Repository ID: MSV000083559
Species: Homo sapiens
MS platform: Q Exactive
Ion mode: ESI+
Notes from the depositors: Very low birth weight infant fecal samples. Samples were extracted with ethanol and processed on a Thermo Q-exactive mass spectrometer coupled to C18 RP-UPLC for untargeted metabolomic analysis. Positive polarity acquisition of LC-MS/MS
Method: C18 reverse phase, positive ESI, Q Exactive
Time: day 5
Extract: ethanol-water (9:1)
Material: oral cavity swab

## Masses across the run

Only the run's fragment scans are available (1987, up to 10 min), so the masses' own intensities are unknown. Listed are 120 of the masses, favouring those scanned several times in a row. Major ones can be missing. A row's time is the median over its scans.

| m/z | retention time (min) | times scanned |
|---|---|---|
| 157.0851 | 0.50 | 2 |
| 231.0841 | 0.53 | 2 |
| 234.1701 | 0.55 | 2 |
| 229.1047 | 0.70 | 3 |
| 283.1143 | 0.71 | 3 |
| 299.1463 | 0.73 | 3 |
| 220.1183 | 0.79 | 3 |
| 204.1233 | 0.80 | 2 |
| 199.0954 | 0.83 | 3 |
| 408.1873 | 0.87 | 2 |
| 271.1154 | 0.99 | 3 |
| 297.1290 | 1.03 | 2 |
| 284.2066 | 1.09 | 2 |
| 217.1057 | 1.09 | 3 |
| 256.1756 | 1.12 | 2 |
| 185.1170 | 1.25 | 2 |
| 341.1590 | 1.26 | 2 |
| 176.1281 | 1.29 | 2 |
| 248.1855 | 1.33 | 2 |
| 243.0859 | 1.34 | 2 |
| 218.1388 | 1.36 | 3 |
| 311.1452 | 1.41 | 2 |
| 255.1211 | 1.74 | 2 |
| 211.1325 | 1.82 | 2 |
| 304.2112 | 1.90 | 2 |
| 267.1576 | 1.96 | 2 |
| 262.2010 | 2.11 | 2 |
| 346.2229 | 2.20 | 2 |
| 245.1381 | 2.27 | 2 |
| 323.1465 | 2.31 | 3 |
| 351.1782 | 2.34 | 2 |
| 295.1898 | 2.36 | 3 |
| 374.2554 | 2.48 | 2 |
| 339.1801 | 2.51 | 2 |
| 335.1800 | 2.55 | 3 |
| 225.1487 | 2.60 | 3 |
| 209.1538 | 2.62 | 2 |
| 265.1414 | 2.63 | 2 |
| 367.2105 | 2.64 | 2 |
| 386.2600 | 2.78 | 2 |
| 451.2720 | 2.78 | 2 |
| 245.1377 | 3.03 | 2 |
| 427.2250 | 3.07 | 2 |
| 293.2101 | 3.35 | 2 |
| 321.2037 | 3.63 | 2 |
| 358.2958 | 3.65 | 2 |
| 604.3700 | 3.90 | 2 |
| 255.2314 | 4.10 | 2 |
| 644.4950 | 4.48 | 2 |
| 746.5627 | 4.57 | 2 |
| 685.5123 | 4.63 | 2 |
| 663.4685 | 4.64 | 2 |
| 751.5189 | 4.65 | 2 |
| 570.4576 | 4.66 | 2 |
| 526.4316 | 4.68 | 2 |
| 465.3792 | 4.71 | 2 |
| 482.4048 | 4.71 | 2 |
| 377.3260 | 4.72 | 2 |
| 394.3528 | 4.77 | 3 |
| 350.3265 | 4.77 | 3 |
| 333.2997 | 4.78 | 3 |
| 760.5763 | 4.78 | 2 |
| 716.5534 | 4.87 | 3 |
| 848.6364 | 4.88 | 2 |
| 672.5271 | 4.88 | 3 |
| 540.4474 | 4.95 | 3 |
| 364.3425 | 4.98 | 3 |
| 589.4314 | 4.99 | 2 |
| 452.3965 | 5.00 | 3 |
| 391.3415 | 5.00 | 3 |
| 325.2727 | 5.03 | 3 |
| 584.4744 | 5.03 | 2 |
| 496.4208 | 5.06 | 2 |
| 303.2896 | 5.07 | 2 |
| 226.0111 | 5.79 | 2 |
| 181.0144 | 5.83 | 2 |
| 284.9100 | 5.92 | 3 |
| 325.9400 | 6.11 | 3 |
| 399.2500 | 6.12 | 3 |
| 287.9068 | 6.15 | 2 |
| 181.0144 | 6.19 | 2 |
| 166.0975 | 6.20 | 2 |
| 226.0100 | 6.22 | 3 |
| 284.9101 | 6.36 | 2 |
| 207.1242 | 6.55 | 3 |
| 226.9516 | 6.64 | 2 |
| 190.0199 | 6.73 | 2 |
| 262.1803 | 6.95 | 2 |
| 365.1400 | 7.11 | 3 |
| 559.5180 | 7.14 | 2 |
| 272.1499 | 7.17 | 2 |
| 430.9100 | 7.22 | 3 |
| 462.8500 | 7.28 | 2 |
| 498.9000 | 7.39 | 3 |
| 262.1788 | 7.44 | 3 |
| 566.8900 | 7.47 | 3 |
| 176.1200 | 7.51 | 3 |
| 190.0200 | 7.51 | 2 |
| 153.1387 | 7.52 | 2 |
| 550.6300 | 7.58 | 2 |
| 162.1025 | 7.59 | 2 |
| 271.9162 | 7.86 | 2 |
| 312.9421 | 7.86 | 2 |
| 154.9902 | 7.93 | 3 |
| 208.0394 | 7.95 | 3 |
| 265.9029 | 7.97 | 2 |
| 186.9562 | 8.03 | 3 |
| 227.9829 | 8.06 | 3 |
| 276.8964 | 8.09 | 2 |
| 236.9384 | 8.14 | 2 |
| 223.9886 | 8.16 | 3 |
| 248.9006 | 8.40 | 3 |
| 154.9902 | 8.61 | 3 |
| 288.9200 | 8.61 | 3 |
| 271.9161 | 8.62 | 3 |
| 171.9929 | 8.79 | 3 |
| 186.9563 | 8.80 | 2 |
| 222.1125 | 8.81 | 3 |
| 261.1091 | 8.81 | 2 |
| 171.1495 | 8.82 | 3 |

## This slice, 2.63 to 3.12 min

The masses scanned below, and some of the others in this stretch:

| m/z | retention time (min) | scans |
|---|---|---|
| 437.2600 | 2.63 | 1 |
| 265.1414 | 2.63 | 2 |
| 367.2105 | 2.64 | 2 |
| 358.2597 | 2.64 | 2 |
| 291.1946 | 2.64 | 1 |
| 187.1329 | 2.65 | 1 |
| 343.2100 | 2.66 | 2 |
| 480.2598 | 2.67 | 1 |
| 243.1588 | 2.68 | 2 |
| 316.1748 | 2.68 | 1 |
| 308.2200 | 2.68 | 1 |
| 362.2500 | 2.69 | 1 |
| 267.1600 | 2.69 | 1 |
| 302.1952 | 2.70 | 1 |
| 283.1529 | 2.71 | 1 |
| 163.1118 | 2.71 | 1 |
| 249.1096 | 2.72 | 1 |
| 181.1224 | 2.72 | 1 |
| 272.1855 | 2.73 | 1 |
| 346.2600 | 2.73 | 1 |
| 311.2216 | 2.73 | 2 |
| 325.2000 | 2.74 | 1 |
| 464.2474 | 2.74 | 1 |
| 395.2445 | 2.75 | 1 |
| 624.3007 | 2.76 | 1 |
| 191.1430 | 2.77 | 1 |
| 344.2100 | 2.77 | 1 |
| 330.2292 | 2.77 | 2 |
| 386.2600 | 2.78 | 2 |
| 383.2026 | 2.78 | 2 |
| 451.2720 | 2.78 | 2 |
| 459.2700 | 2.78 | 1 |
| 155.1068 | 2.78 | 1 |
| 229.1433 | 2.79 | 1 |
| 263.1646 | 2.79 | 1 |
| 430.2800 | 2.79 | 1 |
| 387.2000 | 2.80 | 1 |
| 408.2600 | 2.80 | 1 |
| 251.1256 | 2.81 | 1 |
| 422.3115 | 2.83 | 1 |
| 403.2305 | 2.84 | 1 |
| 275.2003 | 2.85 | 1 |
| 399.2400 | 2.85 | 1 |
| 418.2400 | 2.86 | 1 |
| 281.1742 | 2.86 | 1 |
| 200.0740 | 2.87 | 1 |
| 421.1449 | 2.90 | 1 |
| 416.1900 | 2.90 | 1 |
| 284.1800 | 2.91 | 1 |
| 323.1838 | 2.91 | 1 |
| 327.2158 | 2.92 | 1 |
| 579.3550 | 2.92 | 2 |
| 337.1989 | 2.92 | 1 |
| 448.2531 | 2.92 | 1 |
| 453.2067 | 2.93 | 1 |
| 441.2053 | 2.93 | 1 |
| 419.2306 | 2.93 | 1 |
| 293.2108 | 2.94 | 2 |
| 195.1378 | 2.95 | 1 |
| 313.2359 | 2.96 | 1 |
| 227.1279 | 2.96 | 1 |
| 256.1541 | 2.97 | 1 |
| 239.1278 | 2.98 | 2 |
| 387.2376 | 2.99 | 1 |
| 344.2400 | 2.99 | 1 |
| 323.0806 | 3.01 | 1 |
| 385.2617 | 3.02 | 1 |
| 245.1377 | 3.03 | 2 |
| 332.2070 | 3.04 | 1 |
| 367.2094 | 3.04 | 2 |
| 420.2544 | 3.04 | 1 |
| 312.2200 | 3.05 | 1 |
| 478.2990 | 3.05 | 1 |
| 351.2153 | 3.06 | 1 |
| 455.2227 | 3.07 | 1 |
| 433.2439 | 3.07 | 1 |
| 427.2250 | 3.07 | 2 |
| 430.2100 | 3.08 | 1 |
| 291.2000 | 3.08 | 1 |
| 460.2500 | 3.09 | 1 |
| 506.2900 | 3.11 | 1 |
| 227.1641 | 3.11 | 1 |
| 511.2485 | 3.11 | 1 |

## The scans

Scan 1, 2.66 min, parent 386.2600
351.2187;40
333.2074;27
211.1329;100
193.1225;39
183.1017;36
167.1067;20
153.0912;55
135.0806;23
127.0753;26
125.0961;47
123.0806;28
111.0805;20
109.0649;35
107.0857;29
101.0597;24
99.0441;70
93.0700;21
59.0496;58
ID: Fragments with one fitting formula: 107.0857 C8H11+, 93.0700 C7H9+, 59.0496 C3H7O+.

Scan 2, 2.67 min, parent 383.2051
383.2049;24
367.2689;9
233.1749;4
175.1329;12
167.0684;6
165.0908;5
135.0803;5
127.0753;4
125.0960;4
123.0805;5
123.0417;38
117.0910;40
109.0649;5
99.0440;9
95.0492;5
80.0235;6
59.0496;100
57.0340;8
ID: Best ion formula, uncertain: C18H32NaO7+. Another ion of the same compound would help confirm this. Confidence 0.73.
Peak assignments: 57.0340: C3H5O+ | 59.0496: C3H7O+ | 95.0492: C6H7O+ | 99.0440: C5H7O2+ | 109.0649: C7H9O+ | 117.0910: C6H13O2+ | 123.0417: C5H8NaO2+ | 123.0805: C8H11O+ | 125.0960: C8H13O+ | 127.0753: C7H11O2+ | 135.0803: C9H11O+ | 165.0908: C10H13O2+ | 167.0684: C7H12NaO3+ | 175.1329: C9H19O3+ | 233.1749: C12H25O4+ loss of C6H7NaO3 | 383.2049: C18H32NaO7+ (precursor)

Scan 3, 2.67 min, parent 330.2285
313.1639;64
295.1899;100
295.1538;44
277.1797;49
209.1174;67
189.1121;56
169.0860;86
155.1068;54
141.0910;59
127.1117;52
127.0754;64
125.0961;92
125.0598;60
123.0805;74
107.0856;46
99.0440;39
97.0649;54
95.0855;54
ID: Likely formula C17H28O5 ([M+NH4]+, ion C17H32NO5+). A better scan would help confirm this. Confidence 0.84.
Peak assignments: 95.0855: C7H11+ | 97.0649: C6H9O+ | 99.0440: C5H7O2+ | 107.0856: C8H11+ | 123.0805: C8H11O+ | 125.0598: C7H9O2+ | 125.0961: C8H13O+ | 127.0754: C7H11O2+ | 127.1117: C8H15O+ | 141.0910: C8H13O2+ loss of C9H19NO3 | 155.1068: C9H15O2+ loss of C8H17NO3 | 169.0860: C9H13O3+ loss of C8H19NO2 | 189.1121: C9H17O4+ loss of C8H15NO | 277.1797: C17H25O3+ loss of 2 H2O + NH3 | 295.1899: C17H27O4+ loss of H2O + NH3

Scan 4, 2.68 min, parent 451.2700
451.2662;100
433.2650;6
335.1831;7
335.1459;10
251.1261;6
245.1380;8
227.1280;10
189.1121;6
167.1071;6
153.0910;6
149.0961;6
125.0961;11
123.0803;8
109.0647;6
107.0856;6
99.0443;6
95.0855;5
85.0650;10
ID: Best ion formula, uncertain: C25H39O7+. A better scan would help confirm this. Confidence 0.79.
Peak assignments: 85.0650: C5H9O+ | 95.0855: C7H11+ | 99.0443: C5H7O2+ | 107.0856: C8H11+ | 109.0647: C7H9O+ | 123.0803: C8H11O+ | 125.0961: C8H13O+ | 149.0961: C10H13O+ | 153.0910: C9H13O2+ | 167.1071: C10H15O2+ | 189.1121: C9H17O4+ | 227.1280: C12H19O4+ | 245.1380: C12H21O5+ | 451.2662: C25H39O7+ (precursor)

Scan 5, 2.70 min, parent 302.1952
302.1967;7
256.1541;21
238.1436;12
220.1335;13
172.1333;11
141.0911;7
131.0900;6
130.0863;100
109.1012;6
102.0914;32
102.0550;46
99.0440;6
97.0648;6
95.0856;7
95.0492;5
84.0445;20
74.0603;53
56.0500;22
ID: Ion formula C15H28NO5+; adduct and structure open. Confidence 0.99.
Peak assignments: 56.0500: C3H6N+ | 74.0603: C3H8NO+ | 84.0445: C4H6NO+ | 95.0492: C6H7O+ | 95.0856: C7H11+ | 97.0648: C6H9O+ | 99.0440: C5H7O2+ | 102.0550: C4H8NO2+ | 102.0914: C5H12NO+ | 109.1012: C8H13+ loss of C7H15NO5 | 130.0863: C6H12NO2+ loss of C9H16O3 | 141.0911: C8H13O2+ loss of C7H15NO3 | 172.1333: C9H18NO2+ loss of C6H10O3 | 220.1335: C13H18NO2+ | 238.1436: C13H20NO3+ | 256.1541: C13H22NO4+ loss of C2H6O | 302.1967: C15H28NO5+ (precursor)

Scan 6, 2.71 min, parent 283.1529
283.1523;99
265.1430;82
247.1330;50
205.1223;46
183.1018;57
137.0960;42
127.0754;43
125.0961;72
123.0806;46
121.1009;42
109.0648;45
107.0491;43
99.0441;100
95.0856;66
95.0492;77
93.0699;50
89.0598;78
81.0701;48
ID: Ion formula C15H23O5+; adduct and structure open. Another ion of the same compound would help confirm this. Confidence 0.96.
Peak assignments: 81.0701: C6H9+ | 89.0598: C4H9O2+ loss of C11H14O3 | 93.0699: C7H9+ loss of C8H14O5 | 95.0492: C6H7O+ loss of C9H16O4 | 95.0856: C7H11+ loss of C8H12O5 | 99.0441: C5H7O2+ loss of C10H16O3 | 107.0491: C7H7O+ loss of C8H16O4 | 109.0648: C7H9O+ loss of C8H14O4 | 121.1009: C9H13+ loss of C6H10O5 | 123.0806: C8H11O+ loss of C7H12O4 | 125.0961: C8H13O+ loss of C7H10O4 | 127.0754: C7H11O2+ loss of C8H12O3 | 137.0960: C9H13O+ loss of C6H10O4 | 183.1018: C10H15O3+ loss of C5H8O2 | 205.1223: C13H17O2+ loss of C2H6O3 | 247.1330: C15H19O3+ loss of 2 H2O | 265.1430: C15H21O4+ loss of H2O | 283.1523: C15H23O5+ (precursor)

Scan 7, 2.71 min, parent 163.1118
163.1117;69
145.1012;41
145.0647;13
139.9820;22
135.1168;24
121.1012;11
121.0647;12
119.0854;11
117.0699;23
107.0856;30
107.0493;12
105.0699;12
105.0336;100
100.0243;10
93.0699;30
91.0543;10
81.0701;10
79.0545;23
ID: Ion formula C11H15O+; adduct and structure open. Confidence 1.00.
Peak assignments: 79.0545: C6H7+ loss of C5H8O | 81.0701: C6H9+ loss of C5H6O | 91.0543: C7H7+ loss of C4H8O | 93.0699: C7H9+ loss of C4H6O | 105.0336: C7H5O+ loss of C4H10 | 105.0699: C8H9+ loss of C3H6O | 107.0493: C7H7O+ loss of C4H8 | 107.0856: C8H11+ loss of C3H4O | 117.0699: C9H9+ loss of C2H6O | 119.0854: C9H11+ loss of C2H4O | 121.0647: C8H9O+ loss of C3H6 | 121.1012: C9H13+ loss of C2H2O | 135.1168: C10H15+ loss of CO | 145.1012: C11H13+ loss of H2O | 163.1117: C11H15O+ (precursor)

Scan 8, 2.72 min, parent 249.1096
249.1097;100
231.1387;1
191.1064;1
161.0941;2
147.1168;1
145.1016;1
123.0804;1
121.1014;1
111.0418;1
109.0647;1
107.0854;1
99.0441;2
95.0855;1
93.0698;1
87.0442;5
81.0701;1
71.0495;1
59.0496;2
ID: Likely formula C12H18O4 ([M+Na]+, ion C12H18NaO4+). Confidence 0.92.
Peak assignments: 59.0496: C3H7O+ loss of C9H11NaO3 | 71.0495: C4H7O+ loss of C8H11NaO3 | 81.0701: C6H9+ loss of C6H9NaO4 | 87.0442: C4H7O2+ loss of C8H11NaO2 | 93.0698: C7H9+ loss of C5H9NaO4 | 95.0855: C7H11+ loss of C5H7NaO4 | 99.0441: C5H7O2+ loss of C7H11NaO2 | 107.0854: C8H11+ loss of C4H7NaO4 | 109.0647: C7H9O+ loss of C5H9NaO3 | 111.0418: C4H8NaO2+ loss of C8H10O2 | 121.1014: C9H13+ loss of C3H5NaO4 | 123.0804: C8H11O+ loss of C4H7NaO3 | 145.1016: C11H13+ | 147.1168: C11H15+ loss of CH3NaO4 | 161.0941: C9H14NaO+ loss of C3H4O3 | 191.1064: C12H15O2+ | 249.1097: C12H18NaO4+ (precursor)

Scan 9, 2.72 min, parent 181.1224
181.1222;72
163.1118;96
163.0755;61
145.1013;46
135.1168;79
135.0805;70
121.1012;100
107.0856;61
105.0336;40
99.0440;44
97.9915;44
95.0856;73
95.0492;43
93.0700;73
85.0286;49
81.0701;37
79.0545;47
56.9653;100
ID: Tentatively Dihydroactinidiolide, CC1(C)CCCC2(C)OC(=O)C=C12 (C11H16O2, [M+H]+). Confidence 0.58.
Chance of each structure for C11H16O2 [M+H]+: 58% Dihydroactinidiolide, CC1(C)CCCC2(C)OC(=O)C=C12 | 3% 6,6,8-trimethyl-2-oxabicyclo[3.3.1]non-7-en-3-one, CC1=CC(C)(C)C2CC(=O)OC1C2 | 3% 5-(but-3-en-1-yl)-3-propylfuran-2(5H)-one, C=CCCC1C=C(CCC)C(=O)O1 | 36% none of these
Peak assignments: 79.0545: C6H7+ loss of C5H10O2 | 81.0701: C6H9+ loss of C5H8O2 | 85.0286: C4H5O2+ loss of C7H12 | 93.0700: C7H9+ loss of C4H8O2 | 95.0492: C6H7O+ loss of C5H10O | 95.0856: C7H11+ loss of C4H6O2 | 99.0440: C5H7O2+ loss of C6H10 | 107.0856: C8H11+ loss of C3H6O2 | 121.1012: C9H13+ loss of C2H4O2 | 135.0805: C9H11O+ loss of C2H6O | 135.1168: C10H15+ loss of CH2O2 | 145.1013: C11H13+ loss of 2 H2O | 163.1118: C11H15O+ loss of H2O | 181.1222: C11H17O2+ (precursor)

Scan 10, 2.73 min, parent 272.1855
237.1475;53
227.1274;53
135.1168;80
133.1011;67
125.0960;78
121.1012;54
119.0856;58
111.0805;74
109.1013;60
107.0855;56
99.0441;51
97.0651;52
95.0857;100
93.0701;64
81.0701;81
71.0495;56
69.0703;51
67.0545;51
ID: Ion formula C14H26NO4+; adduct and structure open. Confidence 0.99.
Peak assignments: 67.0545: C5H7+ | 69.0703: C5H9+ | 71.0495: C4H7O+ | 81.0701: C6H9+ loss of C8H17NO4 | 93.0701: C7H9+ loss of C7H17NO4 | 95.0857: C7H11+ loss of C7H15NO4 | 97.0651: C6H9O+ loss of C8H17NO3 | 99.0441: C5H7O2+ loss of C9H19NO2 | 107.0855: C8H11+ loss of C6H15NO4 | 109.1013: C8H13+ loss of C6H13NO4 | 111.0805: C7H11O+ loss of C7H15NO3 | 119.0856: C9H11+ | 121.1012: C9H13+ loss of C5H13NO4 | 125.0960: C8H13O+ loss of C6H13NO3 | 133.1011: C10H13+ | 135.1168: C10H15+ loss of C4H11NO4 | 227.1274: C12H19O4+ loss of C2H7N | 237.1475: C14H21O3+ loss of H2O + NH3

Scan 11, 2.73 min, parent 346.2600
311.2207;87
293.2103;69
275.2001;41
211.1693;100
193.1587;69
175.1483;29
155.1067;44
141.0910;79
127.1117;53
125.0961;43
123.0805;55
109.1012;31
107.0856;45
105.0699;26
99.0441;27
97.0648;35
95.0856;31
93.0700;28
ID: Likely formula C18H32O5 ([M+NH4]+, ion C18H36NO5+). Confidence 0.91.
Peak assignments: 93.0700: C7H9+ | 95.0856: C7H11+ | 97.0648: C6H9O+ | 99.0441: C5H7O2+ | 105.0699: C8H9+ | 107.0856: C8H11+ | 109.1012: C8H13+ | 123.0805: C8H11O+ | 125.0961: C8H13O+ | 127.1117: C8H15O+ | 141.0910: C8H13O2+ | 155.1067: C9H15O2+ loss of C9H21NO3 | 175.1483: C13H19+ | 211.1693: C13H23O2+ loss of C5H13NO3 | 275.2001: C18H27O2+ | 293.2103: C18H29O3+ loss of 2 H2O + NH3 | 311.2207: C18H31O4+ loss of H2O + NH3

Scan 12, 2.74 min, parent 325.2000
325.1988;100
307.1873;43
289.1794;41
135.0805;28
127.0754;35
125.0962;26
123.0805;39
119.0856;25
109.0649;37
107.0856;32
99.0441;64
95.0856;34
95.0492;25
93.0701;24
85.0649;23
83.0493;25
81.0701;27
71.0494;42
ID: Ion formula C18H29O5+; adduct and structure open. Confidence 1.00.
Peak assignments: 71.0494: C4H7O+ | 81.0701: C6H9+ | 83.0493: C5H7O+ | 85.0649: C5H9O+ | 93.0701: C7H9+ | 95.0492: C6H7O+ | 95.0856: C7H11+ | 99.0441: C5H7O2+ | 107.0856: C8H11+ | 109.0649: C7H9O+ | 119.0856: C9H11+ | 123.0805: C8H11O+ | 125.0962: C8H13O+ | 127.0754: C7H11O2+ loss of C11H18O3 | 135.0805: C9H11O+ loss of C9H18O4 | 289.1794: C18H25O3+ loss of 2 H2O | 325.1988: C18H29O5+ (precursor)

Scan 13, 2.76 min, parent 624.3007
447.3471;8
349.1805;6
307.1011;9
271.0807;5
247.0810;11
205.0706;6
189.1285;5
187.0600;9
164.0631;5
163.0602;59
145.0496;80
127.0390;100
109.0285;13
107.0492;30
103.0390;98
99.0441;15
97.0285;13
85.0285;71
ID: Likely formula C31H42O12 ([M+NH4]+, ion C31H46NO12+). Confidence 0.97.
Chance of each structure for C31H42O12 [M+NH4]+: 15% CC(O)(CC(=O)O)CC(=O)OCC1OC(OC(CCCCc2ccc(O)cc2)CCc2ccc(O)cc2)C(O)C(O)C1O (in silico) | 85% none of these
Peak assignments: 85.0285: C4H5O2+ | 97.0285: C5H5O2+ | 99.0441: C5H7O2+ | 103.0390: C4H7O3+ | 107.0492: C7H7O+ | 109.0285: C6H5O2+ | 127.0390: C6H7O3+ | 145.0496: C6H9O4+ | 163.0602: C6H11O5+ | 187.0600: C8H11O5+ | 189.1285: C13H17O+ | 205.0706: C8H13O6+ | 247.0810: C10H15O7+ | 271.0807: C12H15O7+ | 307.1011: C12H19O9+

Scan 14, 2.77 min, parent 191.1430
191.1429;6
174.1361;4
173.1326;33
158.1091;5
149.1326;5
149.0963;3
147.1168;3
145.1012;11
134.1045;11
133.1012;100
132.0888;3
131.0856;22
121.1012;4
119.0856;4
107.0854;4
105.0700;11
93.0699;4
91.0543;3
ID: Ion formula C13H19O+; adduct and structure open. Confidence 1.00.
Peak assignments: 105.0700: C8H9+ loss of C5H10O | 107.0854: C8H11+ loss of C5H8O | 119.0856: C9H11+ loss of C4H8O | 131.0856: C10H11+ loss of C3H8O | 133.1012: C10H13+ loss of C3H6O | 145.1012: C11H13+ loss of C2H6O | 149.1326: C11H17+ loss of C2H2O | 173.1326: C13H17+ loss of H2O | 191.1429: C13H19O+ (precursor)

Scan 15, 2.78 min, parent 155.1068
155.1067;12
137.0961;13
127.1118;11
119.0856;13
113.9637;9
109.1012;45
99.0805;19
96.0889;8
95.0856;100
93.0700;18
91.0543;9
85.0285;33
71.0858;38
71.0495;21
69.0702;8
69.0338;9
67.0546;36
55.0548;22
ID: Ion formula C9H15O2+; adduct and structure open. Confidence 1.00.
Peak assignments: 55.0548: C4H7+ loss of C5H8O2 | 67.0546: C5H7+ loss of C4H8O2 | 69.0338: C4H5O+ loss of C5H10O | 69.0702: C5H9+ loss of C4H6O2 | 71.0495: C4H7O+ loss of C5H8O | 71.0858: C5H11+ loss of C4H4O2 | 85.0285: C4H5O2+ loss of C5H10 | 91.0543: C7H7+ | 93.0700: C7H9+ loss of C2H6O2 | 95.0856: C7H11+ loss of C2H4O2 | 99.0805: C6H11O+ loss of C3H4O | 109.1012: C8H13+ loss of CH2O2 | 119.0856: C9H11+ loss of 2 H2O | 127.1118: C8H15O+ loss of CO | 137.0961: C9H13O+ loss of H2O | 155.1067: C9H15O2+ (precursor)

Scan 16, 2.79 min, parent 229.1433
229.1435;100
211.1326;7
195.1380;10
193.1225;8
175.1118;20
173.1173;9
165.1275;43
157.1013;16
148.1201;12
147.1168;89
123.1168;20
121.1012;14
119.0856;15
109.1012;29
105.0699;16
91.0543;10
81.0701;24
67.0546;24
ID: C12H20O4, [M+H]+: FA 12:2;O2 or an isomer (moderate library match).
Peak assignments: 67.0546: C5H7+ loss of C7H14O4 | 81.0701: C6H9+ loss of C6H12O4 | 91.0543: C7H7+ | 105.0699: C8H9+ | 109.1012: C8H13+ loss of C4H8O4 | 119.0856: C9H11+ | 121.1012: C9H13+ loss of C3H8O4 | 123.1168: C9H15+ loss of C3H6O4 | 147.1168: C11H15+ | 157.1013: C12H13+ | 165.1275: C11H17O+ loss of CH2O2 + H2O | 175.1118: C12H15O+ loss of 3 H2O | 193.1225: C12H17O2+ loss of 2 H2O | 229.1435: C12H21O4+ (precursor)

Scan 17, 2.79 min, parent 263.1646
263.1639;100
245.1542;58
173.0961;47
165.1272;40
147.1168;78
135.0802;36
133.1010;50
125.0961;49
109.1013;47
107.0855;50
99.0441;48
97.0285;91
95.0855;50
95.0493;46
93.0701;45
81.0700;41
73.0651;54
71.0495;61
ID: Ion formula C16H23O3+; adduct and structure open. Confidence 1.00.
Peak assignments: 71.0495: C4H7O+ loss of C12H16O2 | 73.0651: C4H9O+ loss of C12H14O2 | 81.0700: C6H9+ loss of C10H14O3 | 93.0701: C7H9+ loss of C9H14O3 | 95.0493: C6H7O+ loss of C10H16O2 | 95.0855: C7H11+ loss of C9H12O3 | 97.0285: C5H5O2+ loss of C11H18O | 99.0441: C5H7O2+ loss of C11H16O | 107.0855: C8H11+ loss of C8H12O3 | 109.1013: C8H13+ loss of C8H10O3 | 125.0961: C8H13O+ loss of C8H10O2 | 133.1010: C10H13+ loss of C6H10O3 | 135.0802: C9H11O+ loss of C7H12O2 | 147.1168: C11H15+ loss of C5H8O3 | 165.1272: C11H17O+ loss of C5H6O2 | 173.0961: C12H13O+ loss of C4H10O2 | 245.1542: C16H21O2+ loss of H2O | 263.1639: C16H23O3+ (precursor)

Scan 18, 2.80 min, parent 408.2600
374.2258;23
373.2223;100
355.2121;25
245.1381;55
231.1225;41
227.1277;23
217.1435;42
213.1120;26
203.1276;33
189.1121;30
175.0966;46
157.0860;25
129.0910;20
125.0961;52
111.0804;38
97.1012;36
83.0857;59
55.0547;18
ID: Likely formula C19H34O8 ([M+NH4]+, ion C19H38NO8+). Confidence 0.99.
Peak assignments: 55.0547: C4H7+ | 83.0857: C6H11+ | 97.1012: C7H13+ | 111.0804: C7H11O+ | 125.0961: C8H13O+ | 129.0910: C7H13O2+ | 157.0860: C8H13O3+ | 175.0966: C8H15O4+ | 189.1121: C9H17O4+ | 203.1276: C10H19O4+ | 213.1120: C11H17O4+ | 217.1435: C11H21O4+ loss of C8H17NO4 | 231.1225: C11H19O5+ loss of C8H19NO3 | 245.1381: C12H21O5+ loss of C7H17NO3 | 355.2121: C19H31O6+ loss of 2 H2O + NH3 | 373.2223: C19H33O7+ loss of H2O + NH3

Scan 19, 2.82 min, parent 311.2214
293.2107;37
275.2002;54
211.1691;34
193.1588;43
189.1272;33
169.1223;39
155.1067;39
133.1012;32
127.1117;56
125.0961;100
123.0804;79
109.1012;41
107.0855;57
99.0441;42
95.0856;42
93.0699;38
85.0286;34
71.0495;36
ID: Appears at about the same time as scan 11, and the two masses fit one molecule, C18H32O5, as [M+NH4]+ there and [M+H-H2O]+ here. The ion is then C18H31O4+.
Peak assignments: 71.0495: C4H7O+ | 85.0286: C4H5O2+ | 93.0699: C7H9+ | 95.0856: C7H11+ | 99.0441: C5H7O2+ | 107.0855: C8H11+ | 109.1012: C8H13+ | 123.0804: C8H11O+ loss of C10H20O3 | 125.0961: C8H13O+ loss of C10H18O3 | 127.1117: C8H15O+ loss of C10H16O3 | 133.1012: C10H13+ loss of C8H18O4 | 155.1067: C9H15O2+ loss of C9H16O2 | 169.1223: C10H17O2+ loss of C8H14O2 | 193.1588: C13H21O+ loss of C5H10O3 | 211.1691: C13H23O2+ loss of C5H8O2 | 275.2002: C18H27O2+ loss of 2 H2O | 293.2107: C18H29O3+ loss of H2O

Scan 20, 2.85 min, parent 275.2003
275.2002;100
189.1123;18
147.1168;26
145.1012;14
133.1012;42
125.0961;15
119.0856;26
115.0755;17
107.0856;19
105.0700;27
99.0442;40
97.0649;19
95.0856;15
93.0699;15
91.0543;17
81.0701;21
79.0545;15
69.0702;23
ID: Ion formula C18H27O2+; adduct and structure open. Confidence 1.00.
Peak assignments: 69.0702: C5H9+ | 79.0545: C6H7+ loss of C12H20O2 | 81.0701: C6H9+ loss of C12H18O2 | 91.0543: C7H7+ loss of C11H20O2 | 93.0699: C7H9+ loss of C11H18O2 | 95.0856: C7H11+ loss of C11H16O2 | 97.0649: C6H9O+ loss of C12H18O | 99.0442: C5H7O2+ loss of C13H20 | 105.0700: C8H9+ loss of C10H18O2 | 107.0856: C8H11+ loss of C10H16O2 | 115.0755: C6H11O2+ loss of C12H16 | 119.0856: C9H11+ loss of C9H16O2 | 125.0961: C8H13O+ loss of C10H14O | 133.1012: C10H13+ loss of C8H14O2 | 145.1012: C11H13+ loss of C7H14O2 | 147.1168: C11H15+ loss of C7H12O2 | 275.2002: C18H27O2+ (precursor)

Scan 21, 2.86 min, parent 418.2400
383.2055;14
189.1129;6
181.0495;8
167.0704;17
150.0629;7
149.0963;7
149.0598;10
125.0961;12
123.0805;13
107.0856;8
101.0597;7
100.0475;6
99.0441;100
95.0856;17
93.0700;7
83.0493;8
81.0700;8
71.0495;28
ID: Likely formula C20H32O8 ([M+NH4]+, ion C20H36NO8+). Confidence 0.91.
Peak assignments: 71.0495: C4H7O+ | 81.0700: C6H9+ | 83.0493: C5H7O+ | 93.0700: C7H9+ | 95.0856: C7H11+ | 99.0441: C5H7O2+ | 101.0597: C5H9O2+ | 107.0856: C8H11+ | 123.0805: C8H11O+ | 125.0961: C8H13O+ | 149.0598: C9H9O2+ | 149.0963: C10H13O+ | 167.0704: C9H11O3+ | 181.0495: C9H9O4+ | 189.1129: C9H17O4+ | 383.2055: C20H31O7+ loss of H2O + NH3

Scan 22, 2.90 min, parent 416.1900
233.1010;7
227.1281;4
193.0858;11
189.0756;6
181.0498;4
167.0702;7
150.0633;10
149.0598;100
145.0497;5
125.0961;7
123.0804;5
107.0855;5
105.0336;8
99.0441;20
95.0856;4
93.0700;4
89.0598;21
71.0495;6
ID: Likely formula C19H26O9 ([M+NH4]+, ion C19H30NO9+). Confidence 0.94.
Chance of each structure for C19H26O9 [M+NH4]+: 11% O=C(CCC(=O)OCCOCCOC(=O)c1ccccc1)OCCOCCO (in silico) | 89% none of these
Peak assignments: 71.0495: C4H7O+ | 89.0598: C4H9O2+ | 93.0700: C7H9+ | 95.0856: C7H11+ | 99.0441: C5H7O2+ | 105.0336: C7H5O+ | 107.0855: C8H11+ | 123.0804: C8H11O+ | 125.0961: C8H13O+ | 145.0497: C6H9O4+ | 149.0598: C9H9O2+ | 167.0702: C9H11O3+ | 181.0498: C9H9O4+ | 189.0756: C8H13O5+ | 193.0858: C11H13O3+ | 227.1281: C12H19O4+ loss of C7H11NO5 | 233.1010: C10H17O6+ loss of C9H13NO3

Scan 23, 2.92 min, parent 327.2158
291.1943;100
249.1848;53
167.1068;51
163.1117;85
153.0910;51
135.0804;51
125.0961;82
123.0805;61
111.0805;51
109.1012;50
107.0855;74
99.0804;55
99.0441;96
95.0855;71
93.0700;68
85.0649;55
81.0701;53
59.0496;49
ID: Ion formula C18H31O5+; adduct and structure open. Confidence 0.94.
Peak assignments: 59.0496: C3H7O+ | 81.0701: C6H9+ | 85.0649: C5H9O+ | 93.0700: C7H9+ | 95.0855: C7H11+ | 99.0441: C5H7O2+ | 99.0804: C6H11O+ | 107.0855: C8H11+ | 109.1012: C8H13+ | 111.0805: C7H11O+ | 123.0805: C8H11O+ | 125.0961: C8H13O+ | 135.0804: C9H11O+ loss of C9H20O4 | 153.0910: C9H13O2+ loss of C9H18O3 | 163.1117: C11H15O+ loss of C7H16O4 | 167.1068: C10H15O2+ loss of C8H16O3 | 249.1848: C16H25O2+ loss of C2H6O3 | 291.1943: C18H27O3+ loss of 2 H2O

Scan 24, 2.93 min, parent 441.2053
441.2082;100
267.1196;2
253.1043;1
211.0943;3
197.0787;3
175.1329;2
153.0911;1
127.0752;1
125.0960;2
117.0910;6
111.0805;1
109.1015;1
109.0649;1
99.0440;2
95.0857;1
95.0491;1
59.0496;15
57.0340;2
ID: Likely formula C20H34O9 ([M+Na]+, ion C20H34NaO9+). Confidence 0.96.
Peak assignments: 57.0340: C3H5O+ | 59.0496: C3H7O+ | 95.0491: C6H7O+ | 95.0857: C7H11+ | 99.0440: C5H7O2+ | 109.0649: C7H9O+ | 109.1015: C8H13+ | 111.0805: C7H11O+ | 117.0910: C6H13O2+ | 125.0960: C8H13O+ | 127.0752: C7H11O2+ | 153.0911: C9H13O2+ | 175.1329: C9H19O3+ | 197.0787: C8H14NaO4+ | 211.0943: C9H16NaO4+ | 253.1043: C11H18NaO5+ loss of C9H16O4 | 267.1196: C12H20NaO5+ loss of C8H14O4 | 441.2082: C20H34NaO9+ (precursor)

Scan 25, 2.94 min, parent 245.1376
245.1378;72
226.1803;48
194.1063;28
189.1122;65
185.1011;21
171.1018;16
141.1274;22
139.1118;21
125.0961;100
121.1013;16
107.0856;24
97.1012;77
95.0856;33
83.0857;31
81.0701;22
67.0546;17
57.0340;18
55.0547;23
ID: Ion formula C12H21O5+; adduct and structure open. Confidence 0.97.
Peak assignments: 55.0547: C4H7+ loss of C8H14O5 | 57.0340: C3H5O+ loss of C9H16O4 | 67.0546: C5H7+ loss of C7H14O5 | 81.0701: C6H9+ loss of C6H12O5 | 83.0857: C6H11+ loss of C6H10O5 | 95.0856: C7H11+ loss of C5H10O5 | 97.1012: C7H13+ loss of C5H8O5 | 107.0856: C8H11+ loss of C4H10O5 | 121.1013: C9H13+ loss of C3H8O5 | 125.0961: C8H13O+ loss of C4H8O4 | 139.1118: C9H15O+ loss of C3H6O4 | 141.1274: C9H17O+ loss of C3H4O4 | 171.1018: C9H15O3+ loss of C3H6O2 | 189.1122: C9H17O4+ loss of C3H4O | 245.1378: C12H21O5+ (precursor)

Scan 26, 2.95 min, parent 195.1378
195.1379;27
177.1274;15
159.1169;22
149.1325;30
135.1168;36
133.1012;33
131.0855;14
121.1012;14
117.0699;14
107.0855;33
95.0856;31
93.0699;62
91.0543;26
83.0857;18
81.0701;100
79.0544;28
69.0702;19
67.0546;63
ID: Ion formula C12H19O2+; adduct and structure open. Confidence 1.00.
Peak assignments: 67.0546: C5H7+ loss of C7H12O2 | 69.0702: C5H9+ loss of C7H10O2 | 79.0544: C6H7+ loss of C6H12O2 | 81.0701: C6H9+ loss of C6H10O2 | 83.0857: C6H11+ loss of C6H8O2 | 91.0543: C7H7+ loss of C5H12O2 | 93.0699: C7H9+ loss of C5H10O2 | 95.0856: C7H11+ loss of C5H8O2 | 107.0855: C8H11+ loss of C4H8O2 | 117.0699: C9H9+ | 121.1012: C9H13+ loss of C3H6O2 | 131.0855: C10H11+ | 133.1012: C10H13+ loss of C2H6O2 | 135.1168: C10H15+ loss of C2H4O2 | 149.1325: C11H17+ loss of CH2O2 | 159.1169: C12H15+ loss of 2 H2O | 177.1274: C12H17O+ loss of H2O | 195.1379: C12H19O2+ (precursor)

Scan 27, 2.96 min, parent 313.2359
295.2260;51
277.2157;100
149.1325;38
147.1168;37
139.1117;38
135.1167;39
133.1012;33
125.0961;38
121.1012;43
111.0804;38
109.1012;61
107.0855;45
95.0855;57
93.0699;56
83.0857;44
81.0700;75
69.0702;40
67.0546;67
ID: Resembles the [M+H-H2O]+ spectrum of FA 18:2;O3 (m/z 311.2217); the precursor differs by +H2. That gives C18H33O4+. Probably two more hydrogens (a reduced form); the site is not known. The scaffold is a hypothesis.
Peak assignments: 67.0546: C5H7+ | 69.0702: C5H9+ | 81.0700: C6H9+ | 83.0857: C6H11+ | 93.0699: C7H9+ | 95.0855: C7H11+ | 107.0855: C8H11+ | 109.1012: C8H13+ | 111.0804: C7H11O+ | 121.1012: C9H13+ loss of C9H20O4 | 125.0961: C8H13O+ loss of C10H20O3 | 133.1012: C10H13+ | 135.1167: C10H15+ loss of C8H18O4 | 139.1117: C9H15O+ loss of C9H18O3 | 147.1168: C11H15+ | 149.1325: C11H17+ loss of C7H16O4 | 277.2157: C18H29O2+ loss of 2 H2O | 295.2260: C18H31O3+ loss of H2O

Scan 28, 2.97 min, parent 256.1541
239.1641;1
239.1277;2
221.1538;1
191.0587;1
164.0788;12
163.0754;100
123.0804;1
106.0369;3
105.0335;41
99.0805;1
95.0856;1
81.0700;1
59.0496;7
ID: Likely formula C13H18O4 ([M+NH4]+, ion C13H22NO4+). Confidence 0.97.
Chance of each structure for C13H18O4 [M+NH4]+: 13% 1-(2-hydroxypropoxy)propan-2-yl benzoate, CC(O)COCC(C)OC(=O)c1ccccc1 | 10% 1-(1-hydroxypropan-2-yloxy)propan-2-yl benzoate, CC(CO)OCC(C)OC(=O)c1ccccc1 | 4% 2-(2-hydroxypropoxy)propyl benzoate, CC(O)COC(C)COC(=O)c1ccccc1 | 3% 2-(1-hydroxypropan-2-yloxy)propyl benzoate, CC(CO)OC(C)COC(=O)c1ccccc1 | 70% none of these
Peak assignments: 59.0496: C3H7O+ loss of C10H15NO3 | 105.0335: C7H5O+ | 163.0754: C10H11O2+

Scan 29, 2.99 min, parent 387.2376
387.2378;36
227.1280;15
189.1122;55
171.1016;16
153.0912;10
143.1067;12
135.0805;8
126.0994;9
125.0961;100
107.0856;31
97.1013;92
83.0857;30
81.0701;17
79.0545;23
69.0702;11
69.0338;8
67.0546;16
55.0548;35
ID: Ion formula C20H35O7+; adduct and structure open. Confidence 1.00.
Peak assignments: 55.0548: C4H7+ | 67.0546: C5H7+ | 69.0338: C4H5O+ | 69.0702: C5H9+ | 79.0545: C6H7+ | 81.0701: C6H9+ | 83.0857: C6H11+ | 97.1013: C7H13+ | 107.0856: C8H11+ | 125.0961: C8H13O+ | 135.0805: C9H11O+ | 143.1067: C8H15O2+ | 153.0912: C9H13O2+ | 171.1016: C9H15O3+ | 189.1122: C9H17O4+ loss of C11H18O3 | 227.1280: C12H19O4+ loss of C8H16O3 | 387.2378: C20H35O7+ (precursor)

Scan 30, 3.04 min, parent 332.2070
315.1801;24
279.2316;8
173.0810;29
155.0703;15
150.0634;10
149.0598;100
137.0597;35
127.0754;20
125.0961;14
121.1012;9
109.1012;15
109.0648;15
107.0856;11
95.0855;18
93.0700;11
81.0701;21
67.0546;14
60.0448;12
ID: Ion formula C16H30NO6+; adduct and structure open. Confidence 0.98.
Peak assignments: 67.0546: C5H7+ | 81.0701: C6H9+ | 93.0700: C7H9+ | 95.0855: C7H11+ | 107.0856: C8H11+ | 109.0648: C7H9O+ | 109.1012: C8H13+ | 121.1012: C9H13+ | 125.0961: C8H13O+ | 127.0754: C7H11O2+ | 137.0597: C8H9O2+ | 149.0598: C9H9O2+ | 155.0703: C8H11O3+ loss of C8H19NO3 | 173.0810: C8H13O4+ loss of C8H17NO2 | 315.1801: C16H27O6+ loss of NH3

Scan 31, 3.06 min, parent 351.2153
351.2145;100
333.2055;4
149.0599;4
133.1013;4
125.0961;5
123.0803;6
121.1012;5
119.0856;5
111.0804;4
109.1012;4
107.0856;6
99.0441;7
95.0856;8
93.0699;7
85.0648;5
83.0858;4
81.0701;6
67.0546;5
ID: Likely formula C20H30O5 ([M+H]+, ion C20H31O5+). Confidence 0.73.
Peak assignments: 67.0546: C5H7+ | 81.0701: C6H9+ | 83.0858: C6H11+ | 85.0648: C5H9O+ | 93.0699: C7H9+ | 95.0856: C7H11+ | 99.0441: C5H7O2+ | 107.0856: C8H11+ | 109.1012: C8H13+ | 111.0804: C7H11O+ | 119.0856: C9H11+ | 121.1012: C9H13+ | 123.0803: C8H11O+ | 125.0961: C8H13O+ | 133.1013: C10H13+ | 149.0599: C9H9O2+ | 333.2055: C20H29O4+ loss of H2O | 351.2145: C20H31O5+ (precursor)

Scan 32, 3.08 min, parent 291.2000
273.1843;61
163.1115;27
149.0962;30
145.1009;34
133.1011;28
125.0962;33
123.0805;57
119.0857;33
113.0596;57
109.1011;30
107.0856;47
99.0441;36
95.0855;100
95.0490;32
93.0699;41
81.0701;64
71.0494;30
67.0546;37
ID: Fragments with one fitting formula: 81.0701 C6H9+, 67.0546 C5H7+.

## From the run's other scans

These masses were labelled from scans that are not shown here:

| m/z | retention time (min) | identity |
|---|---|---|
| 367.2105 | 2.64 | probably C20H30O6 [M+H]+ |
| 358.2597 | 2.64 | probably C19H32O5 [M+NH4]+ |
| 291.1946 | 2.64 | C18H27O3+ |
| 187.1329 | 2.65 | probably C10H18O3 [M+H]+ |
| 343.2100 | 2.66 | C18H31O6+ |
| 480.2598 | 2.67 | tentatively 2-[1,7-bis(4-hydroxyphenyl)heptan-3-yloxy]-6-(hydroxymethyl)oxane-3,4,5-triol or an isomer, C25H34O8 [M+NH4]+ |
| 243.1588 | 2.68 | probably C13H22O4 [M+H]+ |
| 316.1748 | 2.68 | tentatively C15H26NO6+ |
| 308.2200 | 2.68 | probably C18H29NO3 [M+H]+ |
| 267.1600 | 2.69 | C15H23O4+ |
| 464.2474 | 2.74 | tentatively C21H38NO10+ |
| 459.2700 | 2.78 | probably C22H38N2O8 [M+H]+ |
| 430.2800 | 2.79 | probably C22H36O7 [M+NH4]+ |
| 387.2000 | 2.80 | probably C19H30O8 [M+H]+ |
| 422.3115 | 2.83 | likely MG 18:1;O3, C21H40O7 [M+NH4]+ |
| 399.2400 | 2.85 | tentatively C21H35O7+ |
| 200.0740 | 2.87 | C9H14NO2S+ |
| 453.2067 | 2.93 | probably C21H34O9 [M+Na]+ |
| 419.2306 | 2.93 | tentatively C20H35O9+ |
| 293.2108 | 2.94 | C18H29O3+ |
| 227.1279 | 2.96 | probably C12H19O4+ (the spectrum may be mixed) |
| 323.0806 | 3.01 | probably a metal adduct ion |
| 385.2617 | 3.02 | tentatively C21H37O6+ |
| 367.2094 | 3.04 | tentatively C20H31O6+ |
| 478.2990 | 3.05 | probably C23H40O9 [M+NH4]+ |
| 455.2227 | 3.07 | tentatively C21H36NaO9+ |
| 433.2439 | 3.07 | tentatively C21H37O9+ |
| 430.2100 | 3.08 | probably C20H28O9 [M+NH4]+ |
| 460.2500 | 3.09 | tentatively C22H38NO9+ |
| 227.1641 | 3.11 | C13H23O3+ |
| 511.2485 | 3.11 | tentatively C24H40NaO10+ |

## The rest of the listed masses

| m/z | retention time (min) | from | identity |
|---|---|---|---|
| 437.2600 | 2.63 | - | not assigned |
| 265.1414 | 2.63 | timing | probably [M+Na]+ of the molecule that gives 243.1588 (C13H22O4) |
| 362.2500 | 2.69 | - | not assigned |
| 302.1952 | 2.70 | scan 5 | C15H28NO5+ |
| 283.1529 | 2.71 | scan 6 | probably C15H23O5+ |
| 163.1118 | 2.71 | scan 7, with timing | probably [M+H-H2O]+ of the molecule that gives 181.1224 (tentatively Dihydroactinidiolide) |
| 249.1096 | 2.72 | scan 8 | probably C12H18O4 [M+Na]+ |
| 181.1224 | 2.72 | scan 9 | tentatively Dihydroactinidiolide, C11H16O2 [M+H]+ |
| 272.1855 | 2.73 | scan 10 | C14H26NO4+ |
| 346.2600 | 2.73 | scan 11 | probably C18H32O5 [M+NH4]+ |
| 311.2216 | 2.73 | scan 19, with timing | probably [M+H-H2O]+ of the molecule that gives 346.2600 (C18H32O5) |
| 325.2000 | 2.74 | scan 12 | C18H29O5+ |
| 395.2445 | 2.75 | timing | probably [M+H-H2O]+ of the molecule that gives 430.2800 (C22H36O7) |
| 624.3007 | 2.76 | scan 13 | probably C31H42O12 [M+NH4]+ |
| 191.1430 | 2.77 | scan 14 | C13H19O+ |
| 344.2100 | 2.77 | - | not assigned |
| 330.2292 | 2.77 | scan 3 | probably C17H28O5 [M+NH4]+ |
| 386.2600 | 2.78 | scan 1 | not assigned |
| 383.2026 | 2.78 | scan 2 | tentatively C18H32NaO7+ |
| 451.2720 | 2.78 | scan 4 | tentatively C25H39O7+ |
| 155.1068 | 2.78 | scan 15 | C9H15O2+ |
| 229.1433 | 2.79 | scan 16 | tentatively FA 12:2;O2 or an isomer, C12H20O4 [M+H]+ |
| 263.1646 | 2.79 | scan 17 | C16H23O3+ |
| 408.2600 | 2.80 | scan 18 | probably C19H34O8 [M+NH4]+ |
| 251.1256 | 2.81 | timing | probably [M+Na]+ of the molecule that gives 229.1433 (tentatively FA 12:2;O2 or an isomer) |
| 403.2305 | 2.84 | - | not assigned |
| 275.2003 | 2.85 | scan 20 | C18H27O2+ |
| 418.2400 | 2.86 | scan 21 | probably C20H32O8 [M+NH4]+ |
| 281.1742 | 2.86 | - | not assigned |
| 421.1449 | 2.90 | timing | probably [M+Na]+ of the molecule that gives 416.1900 (C19H26O9) |
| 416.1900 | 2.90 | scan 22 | probably C19H26O9 [M+NH4]+ |
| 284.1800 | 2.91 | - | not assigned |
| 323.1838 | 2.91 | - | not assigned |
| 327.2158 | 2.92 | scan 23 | C18H31O5+ |
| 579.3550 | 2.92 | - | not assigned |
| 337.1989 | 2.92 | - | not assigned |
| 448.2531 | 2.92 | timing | probably [M+NH4]+ of the molecule that gives 453.2067 (C21H34O9) |
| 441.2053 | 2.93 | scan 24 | probably C20H34O9 [M+Na]+ |
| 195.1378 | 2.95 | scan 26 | C12H19O2+ |
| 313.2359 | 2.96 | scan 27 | C18H33O4+ |
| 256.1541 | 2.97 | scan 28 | probably C13H18O4 [M+NH4]+ |
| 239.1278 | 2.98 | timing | probably [M+H]+ of the molecule that gives 256.1541 (C13H18O4) |
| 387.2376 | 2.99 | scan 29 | C20H35O7+ |
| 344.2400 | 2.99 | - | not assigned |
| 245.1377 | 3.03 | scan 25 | C12H21O5+ |
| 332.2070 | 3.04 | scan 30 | C16H30NO6+ |
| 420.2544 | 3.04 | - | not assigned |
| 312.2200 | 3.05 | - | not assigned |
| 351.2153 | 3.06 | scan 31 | probably C20H30O5 [M+H]+ |
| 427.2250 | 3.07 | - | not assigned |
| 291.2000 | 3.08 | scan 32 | not assigned |
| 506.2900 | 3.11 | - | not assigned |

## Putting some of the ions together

- At 2.68 min, 2 masses probably come from one molecule, C13H22O4: 243.1588 [M+H]+ and 265.1414 [M+Na]+.
- At 2.72 min, 2 masses probably come from one molecule, tentatively Dihydroactinidiolide (C11H16O2): 181.1224 [M+H]+ and 163.1118 [M+H-H2O]+.
- At 2.73 min, 2 masses probably come from one molecule, C18H32O5: 346.2600 [M+NH4]+ and 311.2216 [M+H-H2O]+.
- At 2.79 min, 2 masses probably come from one molecule, tentatively FA 12:2;O2 or an isomer (C12H20O4): 229.1433 [M+H]+ and 251.1256 [M+Na]+.
- At 2.79 min, 2 masses probably come from one molecule, C22H36O7: 430.2800 [M+NH4]+ and 395.2445 [M+H-H2O]+.
- At 2.90 min, 2 masses probably come from one molecule, C19H26O9: 416.1900 [M+NH4]+ and 421.1449 [M+Na]+.
- At 2.93 min, 2 masses probably come from one molecule, C21H34O9: 453.2067 [M+Na]+ and 448.2531 [M+NH4]+.
- At 2.97 min, 2 masses probably come from one molecule, C13H18O4: 256.1541 [M+NH4]+ and 239.1278 [M+H]+.